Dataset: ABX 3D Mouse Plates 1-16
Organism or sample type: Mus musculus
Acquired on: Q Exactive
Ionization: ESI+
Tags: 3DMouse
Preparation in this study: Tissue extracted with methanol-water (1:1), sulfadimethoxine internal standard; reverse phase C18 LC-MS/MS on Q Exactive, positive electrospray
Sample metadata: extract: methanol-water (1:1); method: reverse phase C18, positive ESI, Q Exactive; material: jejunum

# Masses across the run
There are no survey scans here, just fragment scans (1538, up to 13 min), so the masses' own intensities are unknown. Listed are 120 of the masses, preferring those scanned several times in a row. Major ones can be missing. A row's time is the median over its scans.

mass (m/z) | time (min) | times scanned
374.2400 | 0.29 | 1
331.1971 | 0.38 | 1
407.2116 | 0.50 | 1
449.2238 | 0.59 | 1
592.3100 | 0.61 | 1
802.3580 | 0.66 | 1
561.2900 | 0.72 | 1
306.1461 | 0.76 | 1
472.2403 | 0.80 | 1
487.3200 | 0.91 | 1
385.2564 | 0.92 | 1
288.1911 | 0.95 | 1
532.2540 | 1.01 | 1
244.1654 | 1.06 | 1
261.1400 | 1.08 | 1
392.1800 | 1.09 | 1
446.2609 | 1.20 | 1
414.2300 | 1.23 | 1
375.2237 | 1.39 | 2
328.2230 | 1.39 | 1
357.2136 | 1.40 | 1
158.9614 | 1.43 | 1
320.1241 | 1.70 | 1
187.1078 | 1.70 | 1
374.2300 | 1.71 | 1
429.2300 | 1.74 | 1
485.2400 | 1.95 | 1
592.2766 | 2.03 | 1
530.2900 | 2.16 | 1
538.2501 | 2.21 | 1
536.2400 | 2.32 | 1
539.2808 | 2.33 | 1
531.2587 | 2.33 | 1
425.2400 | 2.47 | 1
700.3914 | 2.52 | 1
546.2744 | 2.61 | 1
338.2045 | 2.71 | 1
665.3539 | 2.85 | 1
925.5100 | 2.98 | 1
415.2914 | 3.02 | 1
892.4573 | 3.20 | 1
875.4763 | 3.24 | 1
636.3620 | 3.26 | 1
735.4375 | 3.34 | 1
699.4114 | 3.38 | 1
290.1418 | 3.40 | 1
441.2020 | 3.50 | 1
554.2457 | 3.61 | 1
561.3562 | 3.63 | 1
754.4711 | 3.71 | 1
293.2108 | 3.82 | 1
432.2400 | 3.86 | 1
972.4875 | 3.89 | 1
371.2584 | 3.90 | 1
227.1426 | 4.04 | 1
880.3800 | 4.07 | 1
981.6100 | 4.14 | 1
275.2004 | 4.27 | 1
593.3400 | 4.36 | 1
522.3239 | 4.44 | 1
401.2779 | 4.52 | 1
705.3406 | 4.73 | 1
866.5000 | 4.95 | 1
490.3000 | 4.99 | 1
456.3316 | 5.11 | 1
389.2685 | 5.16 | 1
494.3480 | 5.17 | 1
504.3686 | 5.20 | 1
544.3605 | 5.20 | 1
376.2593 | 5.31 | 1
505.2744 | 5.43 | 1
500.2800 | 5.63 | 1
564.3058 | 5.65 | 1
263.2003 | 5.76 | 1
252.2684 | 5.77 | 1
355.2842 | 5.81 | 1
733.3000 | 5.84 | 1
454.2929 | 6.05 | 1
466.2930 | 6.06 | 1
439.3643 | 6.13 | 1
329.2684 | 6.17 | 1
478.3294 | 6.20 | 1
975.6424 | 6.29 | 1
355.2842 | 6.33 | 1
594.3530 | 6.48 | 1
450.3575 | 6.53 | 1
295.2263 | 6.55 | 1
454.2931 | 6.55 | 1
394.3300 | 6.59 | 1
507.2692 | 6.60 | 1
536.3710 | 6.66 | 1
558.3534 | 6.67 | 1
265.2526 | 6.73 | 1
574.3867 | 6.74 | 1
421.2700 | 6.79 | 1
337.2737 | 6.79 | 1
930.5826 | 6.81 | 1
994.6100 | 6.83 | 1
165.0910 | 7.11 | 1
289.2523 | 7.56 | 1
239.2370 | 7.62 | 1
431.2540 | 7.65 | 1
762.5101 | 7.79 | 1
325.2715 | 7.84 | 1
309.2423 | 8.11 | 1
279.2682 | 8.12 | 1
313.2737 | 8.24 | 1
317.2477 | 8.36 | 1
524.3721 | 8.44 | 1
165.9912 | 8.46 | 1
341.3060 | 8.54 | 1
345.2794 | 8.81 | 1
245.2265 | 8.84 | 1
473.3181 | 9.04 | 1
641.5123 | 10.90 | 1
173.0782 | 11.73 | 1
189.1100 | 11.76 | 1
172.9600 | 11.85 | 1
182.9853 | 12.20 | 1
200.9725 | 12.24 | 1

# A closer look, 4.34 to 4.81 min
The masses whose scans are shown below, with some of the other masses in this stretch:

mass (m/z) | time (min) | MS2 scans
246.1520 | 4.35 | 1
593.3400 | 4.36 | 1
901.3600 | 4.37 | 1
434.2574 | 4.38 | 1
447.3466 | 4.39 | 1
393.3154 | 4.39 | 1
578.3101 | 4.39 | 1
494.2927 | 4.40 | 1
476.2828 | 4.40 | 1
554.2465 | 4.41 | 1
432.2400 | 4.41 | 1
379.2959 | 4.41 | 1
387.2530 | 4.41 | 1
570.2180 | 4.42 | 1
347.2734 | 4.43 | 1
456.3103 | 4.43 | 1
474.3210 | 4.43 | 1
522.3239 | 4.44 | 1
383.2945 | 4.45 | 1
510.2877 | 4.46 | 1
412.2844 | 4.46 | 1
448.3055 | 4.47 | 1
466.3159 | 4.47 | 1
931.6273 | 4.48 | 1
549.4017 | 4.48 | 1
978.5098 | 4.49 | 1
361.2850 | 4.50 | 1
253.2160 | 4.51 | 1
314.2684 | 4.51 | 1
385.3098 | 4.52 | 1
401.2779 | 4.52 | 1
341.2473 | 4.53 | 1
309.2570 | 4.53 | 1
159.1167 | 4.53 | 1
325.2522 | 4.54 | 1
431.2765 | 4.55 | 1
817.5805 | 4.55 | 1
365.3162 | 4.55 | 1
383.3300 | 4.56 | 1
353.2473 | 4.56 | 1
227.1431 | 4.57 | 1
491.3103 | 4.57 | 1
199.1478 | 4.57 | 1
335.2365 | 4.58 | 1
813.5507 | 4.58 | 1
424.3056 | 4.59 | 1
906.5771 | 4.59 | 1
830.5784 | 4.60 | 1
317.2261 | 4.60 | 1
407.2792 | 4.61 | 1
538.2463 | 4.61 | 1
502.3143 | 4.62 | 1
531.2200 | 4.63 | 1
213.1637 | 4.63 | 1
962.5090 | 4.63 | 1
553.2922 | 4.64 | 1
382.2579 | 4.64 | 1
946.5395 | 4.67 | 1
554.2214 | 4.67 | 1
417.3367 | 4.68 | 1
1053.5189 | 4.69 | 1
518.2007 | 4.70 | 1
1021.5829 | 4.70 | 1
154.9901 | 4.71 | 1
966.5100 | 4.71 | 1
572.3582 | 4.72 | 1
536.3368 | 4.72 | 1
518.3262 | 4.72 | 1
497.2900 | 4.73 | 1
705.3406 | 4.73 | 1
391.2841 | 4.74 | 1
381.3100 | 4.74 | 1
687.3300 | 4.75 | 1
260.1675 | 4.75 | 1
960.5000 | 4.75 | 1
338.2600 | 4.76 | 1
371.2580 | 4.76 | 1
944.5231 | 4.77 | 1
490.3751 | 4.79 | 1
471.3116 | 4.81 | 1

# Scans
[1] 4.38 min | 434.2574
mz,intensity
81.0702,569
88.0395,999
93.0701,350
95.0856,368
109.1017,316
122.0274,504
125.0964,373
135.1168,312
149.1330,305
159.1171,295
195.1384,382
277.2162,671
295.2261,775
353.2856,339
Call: Best ion formula, uncertain: C21H40NO6S+. This ion alone may not settle the call.
Peak assignments:
- 81.0702: C6H9+
- 88.0395: C3H6NO2+
- 93.0701: C7H9+
- 95.0856: C7H11+
- 109.1017: C8H13+
- 122.0274: C3H8NO2S+
- 125.0964: C8H13O+
- 135.1168: C10H15+
- 149.1330: C11H17+
- 159.1171: C12H15+
- 195.1384: C12H19O2+
- 277.2162: C18H29O2+
- 295.2261: C18H31O3+

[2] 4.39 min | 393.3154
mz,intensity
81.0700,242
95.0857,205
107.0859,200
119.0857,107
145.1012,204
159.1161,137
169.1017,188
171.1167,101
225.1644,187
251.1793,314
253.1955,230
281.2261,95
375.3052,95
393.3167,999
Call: Level 4: C28H41O+.
Peak assignments:
- 81.0700: C6H9+
- 95.0857: C7H11+
- 107.0859: C8H11+
- 119.0857: C9H11+
- 145.1012: C11H13+
- 159.1161: C12H15+
- 169.1017: C13H13+
- 171.1167: C13H15+
- 225.1644: C17H21+
- 251.1793: C19H23+
- 253.1955: C19H25+
- 281.2261: C21H29+
- 375.3052: C28H39+
- 393.3167: C28H41O+ (precursor)

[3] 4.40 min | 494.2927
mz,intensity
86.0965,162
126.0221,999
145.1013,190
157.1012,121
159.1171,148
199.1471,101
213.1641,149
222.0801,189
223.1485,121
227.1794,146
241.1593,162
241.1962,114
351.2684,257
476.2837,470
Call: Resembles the [M+H-2H2O]+ spectrum of Taurocholic acid (CC(CCC(=O)NCCS(=O)(=O)O)C1CCC2C3C(O)CC4CC(O)CCC4(C)C3CC(O)C12C, m/z 480.2778); the precursor differs by +CH2. That gives C27H44NO5S+. Suggests one more CH2 (methylated form or homolog). The formula is firmer than the structure.
Peak assignments:
- 126.0221: C2H8NO3S+
- 145.1013: C11H13+
- 157.1012: C12H13+
- 159.1171: C12H15+
- 213.1641: C16H21+
- 222.0801: C8H16NO4S+
- 223.1485: C17H19+
- 227.1794: C17H23+
- 241.1593: C17H21O+
- 241.1962: C18H25+
- 351.2684: C25H35O+
- 476.2837: C27H42NO4S+

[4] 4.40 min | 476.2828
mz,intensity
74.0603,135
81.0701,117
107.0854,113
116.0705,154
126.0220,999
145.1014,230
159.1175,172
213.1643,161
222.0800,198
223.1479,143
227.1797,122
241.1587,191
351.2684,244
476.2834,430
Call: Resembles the [M+H-2H2O]+ spectrum of (((7a,12b)-7,12-dihydroxy-24-oxocholan-24-yl)amino)ethanesulfonic acid (CC(CCC(=O)NCCS(=O)(=O)O)C1CCC2C3C(O)CC4CCCCC4(C)C3CC(O)C12C, m/z 464.2829); the precursor differs by +C. Ion formula C27H42NO4S+. The link is tentative.
Peak assignments:
- 81.0701: C6H9+
- 107.0854: C8H11+
- 126.0220: C2H8NO3S+
- 145.1014: C11H13+
- 159.1175: C12H15+
- 213.1643: C16H21+
- 223.1479: C17H19+
- 227.1797: C17H23+
- 241.1587: C17H21O+
- 351.2684: C25H35O+
- 476.2834: C27H42NO4S+ (precursor)

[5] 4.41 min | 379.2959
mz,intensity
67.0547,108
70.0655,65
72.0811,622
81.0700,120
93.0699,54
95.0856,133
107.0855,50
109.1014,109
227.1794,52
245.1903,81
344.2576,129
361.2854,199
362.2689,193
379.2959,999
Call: The ion is C22H39N2O3+.
Peak assignments:
- 67.0547: C5H7+
- 70.0655: C4H8N+
- 72.0811: C4H10N+
- 81.0700: C6H9+
- 93.0699: C7H9+
- 95.0856: C7H11+
- 107.0855: C8H11+
- 109.1014: C8H13+
- 245.1903: C17H25O+
- 344.2576: C22H34NO2+
- 361.2854: C22H37N2O2+
- 362.2689: C22H36NO3+
- 379.2959: C22H39N2O3+ (precursor)

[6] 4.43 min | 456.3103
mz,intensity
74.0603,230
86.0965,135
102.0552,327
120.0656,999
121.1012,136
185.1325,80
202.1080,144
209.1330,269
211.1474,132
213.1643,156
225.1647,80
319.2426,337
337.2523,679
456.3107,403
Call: Level 3: related to the [M+H-2H2O]+ ion of Thr-UDCA, CC(O)C(NC(=O)CCC(C)C1CCC2C3C(O)CC4CC(O)CCC4(C)C3CCC12C)C(=O)O, with -H2 (-2.0157 Da). Ion formula C28H42NO4+. Treat the relationship as a lead only.
Peak assignments:
- 102.0552: C4H8NO2+
- 120.0656: C4H10NO3+
- 121.1012: C9H13+
- 185.1325: C14H17+
- 202.1080: C9H16NO4+
- 209.1330: C16H17+
- 211.1474: C16H19+
- 213.1643: C16H21+
- 225.1647: C17H21+
- 319.2426: C24H31+
- 337.2523: C24H33O+
- 456.3107: C28H42NO4+ (precursor)

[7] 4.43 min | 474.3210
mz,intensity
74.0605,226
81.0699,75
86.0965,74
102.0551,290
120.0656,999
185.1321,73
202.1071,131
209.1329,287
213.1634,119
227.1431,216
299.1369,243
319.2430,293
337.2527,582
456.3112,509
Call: The ion is C28H44NO5+. Class: Steroids and steroid derivatives.
Peak assignments:
- 74.0605: C3H8NO+
- 81.0699: C6H9+
- 86.0965: C5H12N+
- 102.0551: C4H8NO2+
- 120.0656: C4H10NO3+
- 185.1321: C14H17+
- 202.1071: C9H16NO4+
- 209.1329: C16H17+
- 213.1634: C16H21+
- 227.1431: C16H19O+
- 337.2527: C24H33O+
- 456.3112: C28H42NO4+

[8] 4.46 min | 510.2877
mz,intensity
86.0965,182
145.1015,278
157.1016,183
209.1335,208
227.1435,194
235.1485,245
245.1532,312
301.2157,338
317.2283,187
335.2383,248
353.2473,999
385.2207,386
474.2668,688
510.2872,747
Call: Formula C25H37F2N5O4 ([M+H]+), rings plus double bonds: 9. No structure assigned.
Peak assignments:
- 86.0965: C5H12N+
- 235.1485: C18H19+
- 245.1532: C16H21O2+
- 301.2157: C20H29O2+
- 385.2207: C22H27F2N4+
- 474.2668: C25H34F2N5O2+
- 510.2872: C25H38F2N5O4+ (precursor)

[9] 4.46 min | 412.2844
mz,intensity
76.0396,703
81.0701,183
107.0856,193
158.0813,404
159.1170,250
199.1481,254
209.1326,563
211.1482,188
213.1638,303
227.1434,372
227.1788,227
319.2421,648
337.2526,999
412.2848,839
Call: The ion is C26H38NO3+. Class: Steroids and steroid derivatives.
Peak assignments:
- 76.0396: C2H6NO2+
- 81.0701: C6H9+
- 107.0856: C8H11+
- 158.0813: C7H12NO3+
- 159.1170: C12H15+
- 199.1481: C15H19+
- 209.1326: C16H17+
- 211.1482: C16H19+
- 213.1638: C16H21+
- 227.1434: C16H19O+
- 227.1788: C17H23+
- 319.2421: C24H31+
- 337.2526: C24H33O+
- 412.2848: C26H38NO3+ (precursor)

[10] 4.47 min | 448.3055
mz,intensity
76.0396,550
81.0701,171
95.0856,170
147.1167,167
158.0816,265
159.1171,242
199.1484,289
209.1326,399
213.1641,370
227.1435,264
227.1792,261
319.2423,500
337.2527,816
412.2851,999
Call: C26H43NO6, seen as [M+H-H2O]+. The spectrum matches glycocholic acid, CC(CCC(=O)NCC(=O)O)C1CCC2C3C(O)CC4CC(O)CCC4(C)C3CC(O)C12C (MSI level 2). (Lipids and lipid-like molecules > Steroids and steroid derivatives).
Peak assignments:
- 76.0396: C2H6NO2+
- 81.0701: C6H9+
- 95.0856: C7H11+
- 147.1167: C11H15+
- 158.0816: C7H12NO3+ (*C(C)CCC(=O)NCC(=O)O)
- 159.1171: C12H15+
- 199.1484: C15H19+
- 209.1326: C16H17+
- 213.1641: C16H21+
- 227.1435: C16H19O+
- 227.1792: C17H23+
- 319.2423: C24H31+
- 337.2527: C24H33O+
- 412.2851: C26H38NO3+

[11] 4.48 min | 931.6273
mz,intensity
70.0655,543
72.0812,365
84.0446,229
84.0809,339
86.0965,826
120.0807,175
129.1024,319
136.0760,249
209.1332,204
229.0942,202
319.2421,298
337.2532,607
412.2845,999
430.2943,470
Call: Elutes with scan 10, and together they fit one molecule, C26H43NO6, as [M+H-H2O]+ there and [2M+H]+ here. That would make the ion C52H87N2O12+.
Peak assignments:
- 70.0655: C4H8N+
- 72.0812: C4H10N+
- 84.0446: C4H6NO+
- 84.0809: C5H10N+
- 86.0965: C5H12N+
- 120.0807: C8H10N+
- 129.1024: C6H13N2O+
- 136.0760: C8H10NO+
- 209.1332: C16H17+
- 229.0942: C10H15NO5+•
- 319.2421: C24H31+
- 337.2532: C24H33O+
- 412.2845: C26H38NO3+
- 430.2943: C26H40NO4+

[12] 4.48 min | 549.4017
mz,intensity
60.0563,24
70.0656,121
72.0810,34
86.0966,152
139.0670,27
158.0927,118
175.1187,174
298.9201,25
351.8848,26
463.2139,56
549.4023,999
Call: Likely formula C30H52N4O5 ([M+H]+, ion C30H53N4O5+).
Peak assignments:
- 70.0656: C4H8N+
- 72.0810: C4H10N+
- 86.0966: C5H12N+
- 158.0927: C6H12N3O2+
- 175.1187: C6H15N4O2+
- 549.4023: C30H53N4O5+ (precursor)

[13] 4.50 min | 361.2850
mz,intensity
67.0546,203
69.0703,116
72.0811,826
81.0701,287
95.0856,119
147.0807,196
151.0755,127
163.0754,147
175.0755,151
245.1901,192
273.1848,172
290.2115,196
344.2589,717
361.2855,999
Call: The ion is C22H37N2O2+.
Peak assignments:
- 67.0546: C5H7+
- 69.0703: C5H9+
- 72.0811: C4H10N+
- 81.0701: C6H9+
- 95.0856: C7H11+
- 147.0807: C10H11O+
- 151.0755: C9H11O2+
- 163.0754: C10H11O2+
- 175.0755: C11H11O2+
- 245.1901: C17H25O+
- 273.1848: C18H25O2+
- 290.2115: C18H28NO2+
- 344.2589: C22H34NO2+
- 361.2855: C22H37N2O2+ (precursor)

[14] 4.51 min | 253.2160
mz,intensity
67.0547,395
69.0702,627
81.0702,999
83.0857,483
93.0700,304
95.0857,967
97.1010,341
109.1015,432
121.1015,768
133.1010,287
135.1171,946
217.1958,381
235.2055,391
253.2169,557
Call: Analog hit: FA 18:2;O | [M+H]+ | delta -44.0262 | -C2H4O. So [M+H]+ of C16H28O2. Treat the relationship as a lead only.
Peak assignments:
- 67.0547: C5H7+
- 69.0702: C5H9+
- 81.0702: C6H9+
- 83.0857: C6H11+
- 93.0700: C7H9+
- 95.0857: C7H11+
- 97.1010: C7H13+
- 109.1015: C8H13+
- 121.1015: C9H13+
- 133.1010: C10H13+
- 135.1171: C10H15+
- 217.1958: C16H25+
- 235.2055: C16H27O+
- 253.2169: C16H29O2+ (precursor)

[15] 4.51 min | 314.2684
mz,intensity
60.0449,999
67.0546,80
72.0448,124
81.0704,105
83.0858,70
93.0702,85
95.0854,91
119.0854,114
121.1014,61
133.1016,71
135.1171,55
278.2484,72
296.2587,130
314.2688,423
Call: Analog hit: 3-hydroxyhexadecanoyl glycine | CCCCCCCCCCCCCC(O)CC(=O)NCC(=O)O | [M+H]+ | delta -15.9949 | -O. Likely C18H35NO3, observed as [M+H]+. The scaffold is a hypothesis.
Peak assignments:
- 60.0449: C2H6NO+
- 67.0546: C5H7+
- 81.0704: C6H9+
- 83.0858: C6H11+
- 93.0702: C7H9+
- 95.0854: C7H11+
- 121.1014: C9H13+
- 135.1171: C10H15+
- 296.2587: C18H34NO2+
- 314.2688: C18H36NO3+ (precursor)

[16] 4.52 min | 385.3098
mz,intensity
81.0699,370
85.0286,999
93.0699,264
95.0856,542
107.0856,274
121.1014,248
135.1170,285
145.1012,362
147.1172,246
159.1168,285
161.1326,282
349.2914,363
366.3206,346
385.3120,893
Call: The ion is C26H41O2+.
Peak assignments:
- 81.0699: C6H9+
- 85.0286: C4H5O2+
- 93.0699: C7H9+
- 95.0856: C7H11+
- 107.0856: C8H11+
- 121.1014: C9H13+
- 135.1170: C10H15+
- 145.1012: C11H13+
- 147.1172: C11H15+
- 159.1168: C12H15+
- 161.1326: C12H17+
- 385.3120: C26H41O2+ (precursor)

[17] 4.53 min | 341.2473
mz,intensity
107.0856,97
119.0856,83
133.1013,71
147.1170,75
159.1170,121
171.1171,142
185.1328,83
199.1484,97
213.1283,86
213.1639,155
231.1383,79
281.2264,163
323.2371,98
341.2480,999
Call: The ion is C23H33O2+.
Peak assignments:
- 107.0856: C8H11+
- 119.0856: C9H11+
- 133.1013: C10H13+
- 147.1170: C11H15+
- 159.1170: C12H15+
- 171.1171: C13H15+
- 185.1328: C14H17+
- 199.1484: C15H19+
- 213.1283: C15H17O+
- 213.1639: C16H21+
- 231.1383: C15H19O2+
- 281.2264: C21H29+
- 323.2371: C23H31O+
- 341.2480: C23H33O2+ (precursor)

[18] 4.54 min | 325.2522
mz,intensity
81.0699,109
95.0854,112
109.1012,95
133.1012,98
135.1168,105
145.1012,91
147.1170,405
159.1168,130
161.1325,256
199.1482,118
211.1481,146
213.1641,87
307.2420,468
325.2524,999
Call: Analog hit: pregnenolone | CC(=O)C1CCC2C3CC=C4CC(O)CCC4(C)C3CCC12C | [M+H-H2O]+ | delta +26.0157 | +C2H2. That gives C23H33O+. Most simply C2H2 more (two carbons and a double bond), position undetermined. The scaffold is a hypothesis.
Peak assignments:
- 81.0699: C6H9+
- 95.0854: C7H11+
- 109.1012: C8H13+
- 133.1012: C10H13+
- 135.1168: C10H15+
- 145.1012: C11H13+
- 147.1170: C11H15+
- 159.1168: C12H15+
- 161.1325: C12H17+
- 199.1482: C15H19+
- 211.1481: C16H19+
- 213.1641: C16H21+
- 307.2420: C23H31+
- 325.2524: C23H33O+ (precursor)

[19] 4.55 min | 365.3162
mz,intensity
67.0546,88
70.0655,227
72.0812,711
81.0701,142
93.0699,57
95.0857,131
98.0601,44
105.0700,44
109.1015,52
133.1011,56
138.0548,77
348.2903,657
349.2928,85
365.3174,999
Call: The ion is C22H41N2O2+.
Peak assignments:
- 67.0546: C5H7+
- 70.0655: C4H8N+
- 72.0812: C4H10N+
- 81.0701: C6H9+
- 93.0699: C7H9+
- 95.0857: C7H11+
- 98.0601: C5H8NO+
- 105.0700: C8H9+
- 109.1015: C8H13+
- 133.1011: C10H13+
- 138.0548: C7H8NO2+
- 348.2903: C22H38NO2+
- 365.3174: C22H41N2O2+ (precursor)

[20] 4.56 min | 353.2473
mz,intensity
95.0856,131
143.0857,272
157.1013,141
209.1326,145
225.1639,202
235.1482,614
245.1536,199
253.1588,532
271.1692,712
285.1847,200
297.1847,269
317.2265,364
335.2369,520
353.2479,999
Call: The ion is C24H33O2+. Class: Steroids and steroid derivatives.
Peak assignments:
- 95.0856: C7H11+
- 143.0857: C11H11+
- 157.1013: C12H13+
- 209.1326: C16H17+
- 225.1639: C17H21+
- 235.1482: C18H19+
- 245.1536: C16H21O2+
- 253.1588: C18H21O+
- 271.1692: C18H23O2+
- 285.1847: C19H25O2+
- 297.1847: C20H25O2+
- 317.2265: C24H29+
- 335.2369: C24H31O+
- 353.2479: C24H33O2+ (precursor)

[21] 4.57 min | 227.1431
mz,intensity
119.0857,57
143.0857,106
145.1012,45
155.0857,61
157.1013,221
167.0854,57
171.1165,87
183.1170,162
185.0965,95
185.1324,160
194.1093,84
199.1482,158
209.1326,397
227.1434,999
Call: The ion is C16H19O+.
Peak assignments:
- 119.0857: C9H11+
- 143.0857: C11H11+
- 145.1012: C11H13+
- 155.0857: C12H11+
- 157.1013: C12H13+
- 167.0854: C13H11+
- 171.1165: C13H15+
- 183.1170: C14H15+
- 185.0965: C13H13O+
- 185.1324: C14H17+
- 194.1093: C15H14+•
- 199.1482: C15H19+
- 209.1326: C16H17+
- 227.1434: C16H19O+ (precursor)

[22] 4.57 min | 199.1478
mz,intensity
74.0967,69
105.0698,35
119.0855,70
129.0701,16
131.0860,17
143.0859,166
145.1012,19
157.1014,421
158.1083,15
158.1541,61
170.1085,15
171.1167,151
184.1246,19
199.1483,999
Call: The ion is C15H19+.
Peak assignments:
- 105.0698: C8H9+
- 119.0855: C9H11+
- 143.0859: C11H11+
- 145.1012: C11H13+
- 157.1014: C12H13+
- 171.1167: C13H15+
- 199.1483: C15H19+ (precursor)

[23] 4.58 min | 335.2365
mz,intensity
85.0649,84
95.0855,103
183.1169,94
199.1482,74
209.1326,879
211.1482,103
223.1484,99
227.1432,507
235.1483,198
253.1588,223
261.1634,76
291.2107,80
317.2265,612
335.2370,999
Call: Best ion formula, uncertain: C24H31O+.
Peak assignments:
- 85.0649: C5H9O+
- 95.0855: C7H11+
- 183.1169: C14H15+
- 199.1482: C15H19+
- 209.1326: C16H17+
- 211.1482: C16H19+
- 223.1484: C17H19+
- 227.1432: C16H19O+
- 235.1483: C18H19+
- 253.1588: C18H21O+
- 261.1634: C20H21+
- 291.2107: C22H27+
- 317.2265: C24H29+
- 335.2370: C24H31O+ (precursor)

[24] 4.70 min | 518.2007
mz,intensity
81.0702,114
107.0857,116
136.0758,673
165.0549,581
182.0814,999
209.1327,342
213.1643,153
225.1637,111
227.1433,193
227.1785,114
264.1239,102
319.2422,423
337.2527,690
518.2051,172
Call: Small ions: 136.0758 C8H10NO+, 107.0857 C8H11+, 81.0702 C6H9+. Commonly read as 136.0758 (tyrosine immonium), though other structures fit. Formula: undetermined. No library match.

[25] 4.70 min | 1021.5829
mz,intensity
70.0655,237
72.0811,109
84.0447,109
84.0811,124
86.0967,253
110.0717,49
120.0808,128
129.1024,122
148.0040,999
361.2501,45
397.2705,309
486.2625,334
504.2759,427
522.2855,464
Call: The ion is C52H90N2NaO12S2+. A better scan would help confirm this.
Peak assignments:
- 70.0655: C4H8N+
- 72.0811: C4H10N+
- 84.0447: C4H6NO+
- 84.0811: C5H10N+
- 86.0967: C5H12N+
- 120.0808: C8H10N+
- 129.1024: C6H13N2O+

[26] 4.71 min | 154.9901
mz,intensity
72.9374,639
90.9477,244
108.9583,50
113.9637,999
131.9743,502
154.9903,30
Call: Likely inorganic or metal-containing ion.

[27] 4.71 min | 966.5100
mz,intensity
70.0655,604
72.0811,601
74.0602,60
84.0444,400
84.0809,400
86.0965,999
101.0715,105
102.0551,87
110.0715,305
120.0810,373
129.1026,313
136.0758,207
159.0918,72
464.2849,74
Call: Small ions: 159.0918 C10H11N2+, 136.0758 C8H10NO+, 129.1026 C6H13N2O+, 120.0810 C8H10N+, 110.0715 C5H8N3+, 102.0551 C4H8NO2+, 101.0715 C4H9N2O+, 86.0965 C5H12N+, 84.0809 C5H10N+, 84.0444 C4H6NO+, 74.0602 C3H8NO+, 72.0811 C4H10N+, 70.0655 C4H8N+. Commonly read as 136.0758 (tyrosine immonium), 120.0810 (phenylalanine immonium), 110.0715 (histidine immonium), though other structures fit. Formula: undetermined. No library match.

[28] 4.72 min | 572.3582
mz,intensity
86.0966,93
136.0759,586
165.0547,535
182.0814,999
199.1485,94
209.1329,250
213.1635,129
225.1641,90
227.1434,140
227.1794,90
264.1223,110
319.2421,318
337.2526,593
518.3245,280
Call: C33H49NO7, seen as [M+H]+. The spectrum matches Tyr-CA, CC(CCC(=O)NC(Cc1ccc(O)cc1)C(=O)O)C1CCC2C3C(O)CC4CC(O)CCC4(C)C3CC(O)C12C (MSI level 2).
Peak assignments:
- 136.0759: C8H10NO+ tyrosine immonium
- 165.0547: C9H9O3+ (*C(Cc1ccc(O)cc1)C(=O)O)
- 182.0814: C9H12NO3+ (*NC(Cc1ccc(O)cc1)C(=O)O)
- 199.1485: C15H19+
- 209.1329: C16H17+
- 213.1635: C16H21+
- 225.1641: C17H21+
- 227.1434: C16H19O+
- 227.1794: C17H23+
- 264.1223: C14H18NO4+ (*C(C)CCC(=O)NC(Cc1ccc(O)cc1)C(=O)O)
- 319.2421: C24H31+
- 337.2526: C24H33O+
- 518.3245: C30H46O7+•

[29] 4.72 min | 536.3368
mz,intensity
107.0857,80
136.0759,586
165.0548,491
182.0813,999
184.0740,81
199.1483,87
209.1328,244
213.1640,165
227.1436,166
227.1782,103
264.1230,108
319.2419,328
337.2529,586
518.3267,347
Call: Elutes with scan 28, and together they fit one molecule, C33H49NO7, as [M+H]+ there and [M+H-2H2O]+ here. The ion is then C33H46NO5+.
Peak assignments:
- 107.0857: C8H11+
- 136.0759: C8H10NO+
- 165.0548: C9H9O3+
- 182.0813: C9H12NO3+
- 199.1483: C15H19+
- 209.1328: C16H17+
- 213.1640: C16H21+
- 227.1436: C16H19O+
- 264.1230: C14H18NO4+
- 319.2419: C24H31+
- 337.2529: C24H33O+
- 518.3267: C33H44NO4+

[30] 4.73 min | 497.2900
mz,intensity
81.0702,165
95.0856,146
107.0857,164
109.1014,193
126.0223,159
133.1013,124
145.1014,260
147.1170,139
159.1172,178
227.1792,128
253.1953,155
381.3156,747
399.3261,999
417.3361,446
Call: Small ions: 159.1172 C12H15+, 147.1170 C11H15+, 145.1014 C11H13+, 133.1013 C10H13+, 109.1014 C8H13+, 107.0857 C8H11+, 95.0856 C7H11+, 81.0702 C6H9+. Formula: undetermined. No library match.

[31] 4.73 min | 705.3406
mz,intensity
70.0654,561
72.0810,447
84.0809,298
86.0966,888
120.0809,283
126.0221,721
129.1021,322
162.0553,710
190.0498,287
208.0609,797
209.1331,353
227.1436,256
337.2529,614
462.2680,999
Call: Small ions: 129.1021 C6H13N2O+, 120.0809 C8H10N+, 86.0966 C5H12N+, 84.0809 C5H10N+, 72.0810 C4H10N+, 70.0654 C4H8N+. Commonly read as 120.0809 (phenylalanine immonium), 86.0966 (leucine or isoleucine immonium), 84.0809 (lysine or pipecolate immonium), though other structures fit. Tentative formulas, best first: C36H53N2O10S+ 0.16. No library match.

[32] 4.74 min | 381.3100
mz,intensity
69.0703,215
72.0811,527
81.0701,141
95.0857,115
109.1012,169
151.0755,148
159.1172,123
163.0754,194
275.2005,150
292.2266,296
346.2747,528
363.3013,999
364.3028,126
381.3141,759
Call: Tentative formulas, best first: C22H41N2O3+ 0.88. Top candidate: [M+H]+ of C22H40N2O3. Under C22H41N2O3+: fragments: 363.3013 C22H39N2O2+, 346.2747 C22H36NO2+, 292.2266 C18H30NO2+, 163.0754 C10H11O2+, 159.1172 C12H15+, 151.0755 C9H11O2+, 109.1012 C8H13+, 95.0857 C7H11+, 81.0701 C6H9+, 72.0811 C4H10N+, 69.0703 C5H9+. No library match. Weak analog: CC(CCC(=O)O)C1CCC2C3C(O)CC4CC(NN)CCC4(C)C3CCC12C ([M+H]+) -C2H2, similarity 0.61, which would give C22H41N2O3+.

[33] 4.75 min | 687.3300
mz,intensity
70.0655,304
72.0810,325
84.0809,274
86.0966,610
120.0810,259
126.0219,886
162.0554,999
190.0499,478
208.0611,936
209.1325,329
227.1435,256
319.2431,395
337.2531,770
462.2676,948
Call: Small ions: 120.0810 C8H10N+, 86.0966 C5H12N+, 84.0809 C5H10N+, 72.0810 C4H10N+, 70.0655 C4H8N+. Commonly read as 120.0810 (phenylalanine immonium), 86.0966 (leucine or isoleucine immonium), 84.0809 (lysine or pipecolate immonium), though other structures fit. Formula: undetermined. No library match.

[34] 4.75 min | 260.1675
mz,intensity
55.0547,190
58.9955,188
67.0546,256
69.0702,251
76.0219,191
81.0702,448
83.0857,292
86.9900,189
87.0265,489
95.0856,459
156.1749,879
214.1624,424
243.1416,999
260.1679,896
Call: Tentatively 2-nonyl-1,3-thiazolidine-4-carboxylic acid, CCCCCCCCCC1NC(C(=O)O)CS1 (C13H25NO2S, [M+H]+). Class: Carboxylic acids and derivatives.
Peak assignments:
- 55.0547: C4H7+
- 58.9955: C2H3S+
- 67.0546: C5H7+
- 69.0702: C5H9+
- 76.0219: C2H6NS+
- 81.0702: C6H9+
- 83.0857: C6H11+
- 86.9900: C3H3OS+
- 87.0265: C4H7S+
- 95.0856: C7H11+
- 156.1749: C10H22N+
- 214.1624: C12H24NS+
- 243.1416: C13H23O2S+
- 260.1679: C13H26NO2S+ (precursor)
Possible structures for C13H25NO2S [M+H]+ (probability):
- 2-nonyl-1,3-thiazolidine-4-carboxylic acid, CCCCCCCCCC1NC(C(=O)O)CS1 58%
- none of these 42%

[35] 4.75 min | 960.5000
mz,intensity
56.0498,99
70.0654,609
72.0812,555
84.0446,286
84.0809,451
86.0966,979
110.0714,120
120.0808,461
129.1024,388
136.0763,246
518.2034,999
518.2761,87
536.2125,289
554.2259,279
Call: Small ions: 136.0763 C8H10NO+, 129.1024 C6H13N2O+, 120.0808 C8H10N+, 110.0714 C5H8N3+, 86.0966 C5H12N+, 84.0809 C5H10N+, 84.0446 C4H6NO+, 72.0812 C4H10N+, 70.0654 C4H8N+, 56.0498 C3H6N+. Commonly read as 136.0763 (tyrosine immonium), 120.0808 (phenylalanine immonium), 86.0966 (leucine or isoleucine immonium), though other structures fit. Formula: undetermined. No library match.

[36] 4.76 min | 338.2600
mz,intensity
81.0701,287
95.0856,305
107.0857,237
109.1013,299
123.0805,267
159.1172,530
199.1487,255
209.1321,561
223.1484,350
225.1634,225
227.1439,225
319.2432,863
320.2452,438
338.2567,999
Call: Small ions: 159.1172 C12H15+, 123.0805 C8H11O+, 109.1013 C8H13+, 107.0857 C8H11+, 95.0856 C7H11+, 81.0701 C6H9+. Formula: undetermined. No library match.

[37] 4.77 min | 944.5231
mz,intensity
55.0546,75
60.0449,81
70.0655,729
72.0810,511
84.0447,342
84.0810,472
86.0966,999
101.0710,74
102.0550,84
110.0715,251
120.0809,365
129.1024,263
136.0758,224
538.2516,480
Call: Small ions: 136.0758 C8H10NO+, 129.1024 C6H13N2O+, 120.0809 C8H10N+, 110.0715 C5H8N3+, 102.0550 C4H8NO2+, 101.0710 C4H9N2O+, 86.0966 C5H12N+, 84.0810 C5H10N+, 84.0447 C4H6NO+, 72.0810 C4H10N+, 70.0655 C4H8N+, 60.0449 C2H6NO+, 55.0546 C4H7+. Commonly read as 136.0758 (tyrosine immonium), 120.0809 (phenylalanine immonium), 110.0715 (histidine immonium), though other structures fit. Formula: undetermined. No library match.

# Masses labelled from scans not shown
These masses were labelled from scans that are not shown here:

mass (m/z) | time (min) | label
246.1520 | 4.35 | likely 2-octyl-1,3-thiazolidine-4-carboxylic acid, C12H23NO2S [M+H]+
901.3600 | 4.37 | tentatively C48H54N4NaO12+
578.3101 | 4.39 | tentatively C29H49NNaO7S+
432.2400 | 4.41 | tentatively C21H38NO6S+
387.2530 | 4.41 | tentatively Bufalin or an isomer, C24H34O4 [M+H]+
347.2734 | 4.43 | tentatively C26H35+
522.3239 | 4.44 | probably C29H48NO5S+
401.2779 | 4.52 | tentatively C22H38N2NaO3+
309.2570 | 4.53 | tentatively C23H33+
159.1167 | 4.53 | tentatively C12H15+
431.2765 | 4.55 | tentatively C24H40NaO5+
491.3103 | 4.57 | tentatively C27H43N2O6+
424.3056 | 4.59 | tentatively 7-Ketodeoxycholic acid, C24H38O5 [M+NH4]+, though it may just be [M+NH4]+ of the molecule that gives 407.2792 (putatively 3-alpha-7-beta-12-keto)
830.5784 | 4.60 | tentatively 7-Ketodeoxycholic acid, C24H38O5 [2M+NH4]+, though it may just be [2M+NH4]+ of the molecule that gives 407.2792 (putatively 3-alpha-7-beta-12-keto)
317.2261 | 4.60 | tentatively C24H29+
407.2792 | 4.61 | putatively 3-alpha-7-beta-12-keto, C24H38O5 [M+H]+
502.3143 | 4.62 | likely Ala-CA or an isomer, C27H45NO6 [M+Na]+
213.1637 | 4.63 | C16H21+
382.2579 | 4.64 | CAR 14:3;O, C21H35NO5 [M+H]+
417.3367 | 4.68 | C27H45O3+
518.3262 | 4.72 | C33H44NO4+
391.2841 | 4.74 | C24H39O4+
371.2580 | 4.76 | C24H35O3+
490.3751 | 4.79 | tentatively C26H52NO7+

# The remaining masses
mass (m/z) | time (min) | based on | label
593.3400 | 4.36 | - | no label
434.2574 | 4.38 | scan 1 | tentatively C21H40NO6S+
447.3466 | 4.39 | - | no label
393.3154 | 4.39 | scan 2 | C28H41O+
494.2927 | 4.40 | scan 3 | C27H44NO5S+
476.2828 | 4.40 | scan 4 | C27H42NO4S+
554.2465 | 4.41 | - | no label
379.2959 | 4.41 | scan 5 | C22H39N2O3+
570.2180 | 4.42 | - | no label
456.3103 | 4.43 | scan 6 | C28H42NO4+
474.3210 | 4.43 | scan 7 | C28H44NO5+
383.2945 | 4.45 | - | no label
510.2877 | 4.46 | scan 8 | probably C25H37F2N5O4 [M+H]+
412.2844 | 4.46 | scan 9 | C26H38NO3+
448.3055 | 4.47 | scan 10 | putatively glycocholic acid, C26H43NO6 [M+H-H2O]+
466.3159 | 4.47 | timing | probably [M+H]+ of the molecule that gives 448.3055 (putatively glycocholic acid)
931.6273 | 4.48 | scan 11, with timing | probably [2M+H]+ of the molecule that gives 448.3055 (putatively glycocholic acid)
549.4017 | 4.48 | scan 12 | probably C30H52N4O5 [M+H]+
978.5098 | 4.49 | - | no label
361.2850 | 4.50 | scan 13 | C22H37N2O2+
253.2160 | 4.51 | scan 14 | probably C16H28O2 [M+H]+
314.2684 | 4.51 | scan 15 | probably C18H35NO3 [M+H]+
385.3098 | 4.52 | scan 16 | C26H41O2+
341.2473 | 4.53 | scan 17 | C23H33O2+
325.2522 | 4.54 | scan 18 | C23H33O+
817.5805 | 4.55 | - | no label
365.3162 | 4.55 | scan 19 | C22H41N2O2+
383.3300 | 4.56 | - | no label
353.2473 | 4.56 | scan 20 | C24H33O2+
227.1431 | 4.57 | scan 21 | C16H19O+
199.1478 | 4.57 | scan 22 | C15H19+
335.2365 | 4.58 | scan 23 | tentatively C24H31O+
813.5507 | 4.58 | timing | probably [2M+H]+ of the molecule that gives 407.2792 (putatively 3-alpha-7-beta-12-keto)
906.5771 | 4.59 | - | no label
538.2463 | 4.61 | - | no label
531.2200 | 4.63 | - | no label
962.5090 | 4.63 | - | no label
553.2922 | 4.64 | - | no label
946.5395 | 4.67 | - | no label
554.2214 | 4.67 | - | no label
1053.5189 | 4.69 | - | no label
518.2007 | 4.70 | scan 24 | no label
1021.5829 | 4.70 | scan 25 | probably C52H90N2NaO12S2+
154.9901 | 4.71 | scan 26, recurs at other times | probably an inorganic or metal-containing ion (perhaps background, or a peak's tail)
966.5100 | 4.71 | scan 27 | no label
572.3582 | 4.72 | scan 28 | putatively Tyr-CA, C33H49NO7 [M+H]+
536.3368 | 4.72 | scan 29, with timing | probably [M+H-2H2O]+ of the molecule that gives 572.3582 (putatively Tyr-CA)
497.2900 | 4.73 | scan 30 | no label
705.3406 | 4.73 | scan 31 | no label
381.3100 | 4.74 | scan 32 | no label
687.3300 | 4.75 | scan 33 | no label
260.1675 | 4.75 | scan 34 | tentatively 2-nonyl-1,3-thiazolidine-4-carboxylic acid, C13H25NO2S [M+H]+
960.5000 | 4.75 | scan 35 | no label
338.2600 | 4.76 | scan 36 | no label
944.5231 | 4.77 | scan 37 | no label
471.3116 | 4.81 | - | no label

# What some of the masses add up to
- At 4.47 min, 3 masses probably come from one molecule, putatively glycocholic acid (C26H43NO6): 448.3055 [M+H-H2O]+, 466.3159 [M+H]+ and 931.6273 [2M+H]+.
- At 4.61 min, 2 masses probably come from one molecule, putatively 3-alpha-7-beta-12-keto (C24H38O5): 407.2792 [M+H]+ and 813.5507 [2M+H]+.
- At 4.72 min, 2 masses probably come from one molecule, putatively Tyr-CA (C33H49NO7): 572.3582 [M+H]+ and 536.3368 [M+H-2H2O]+.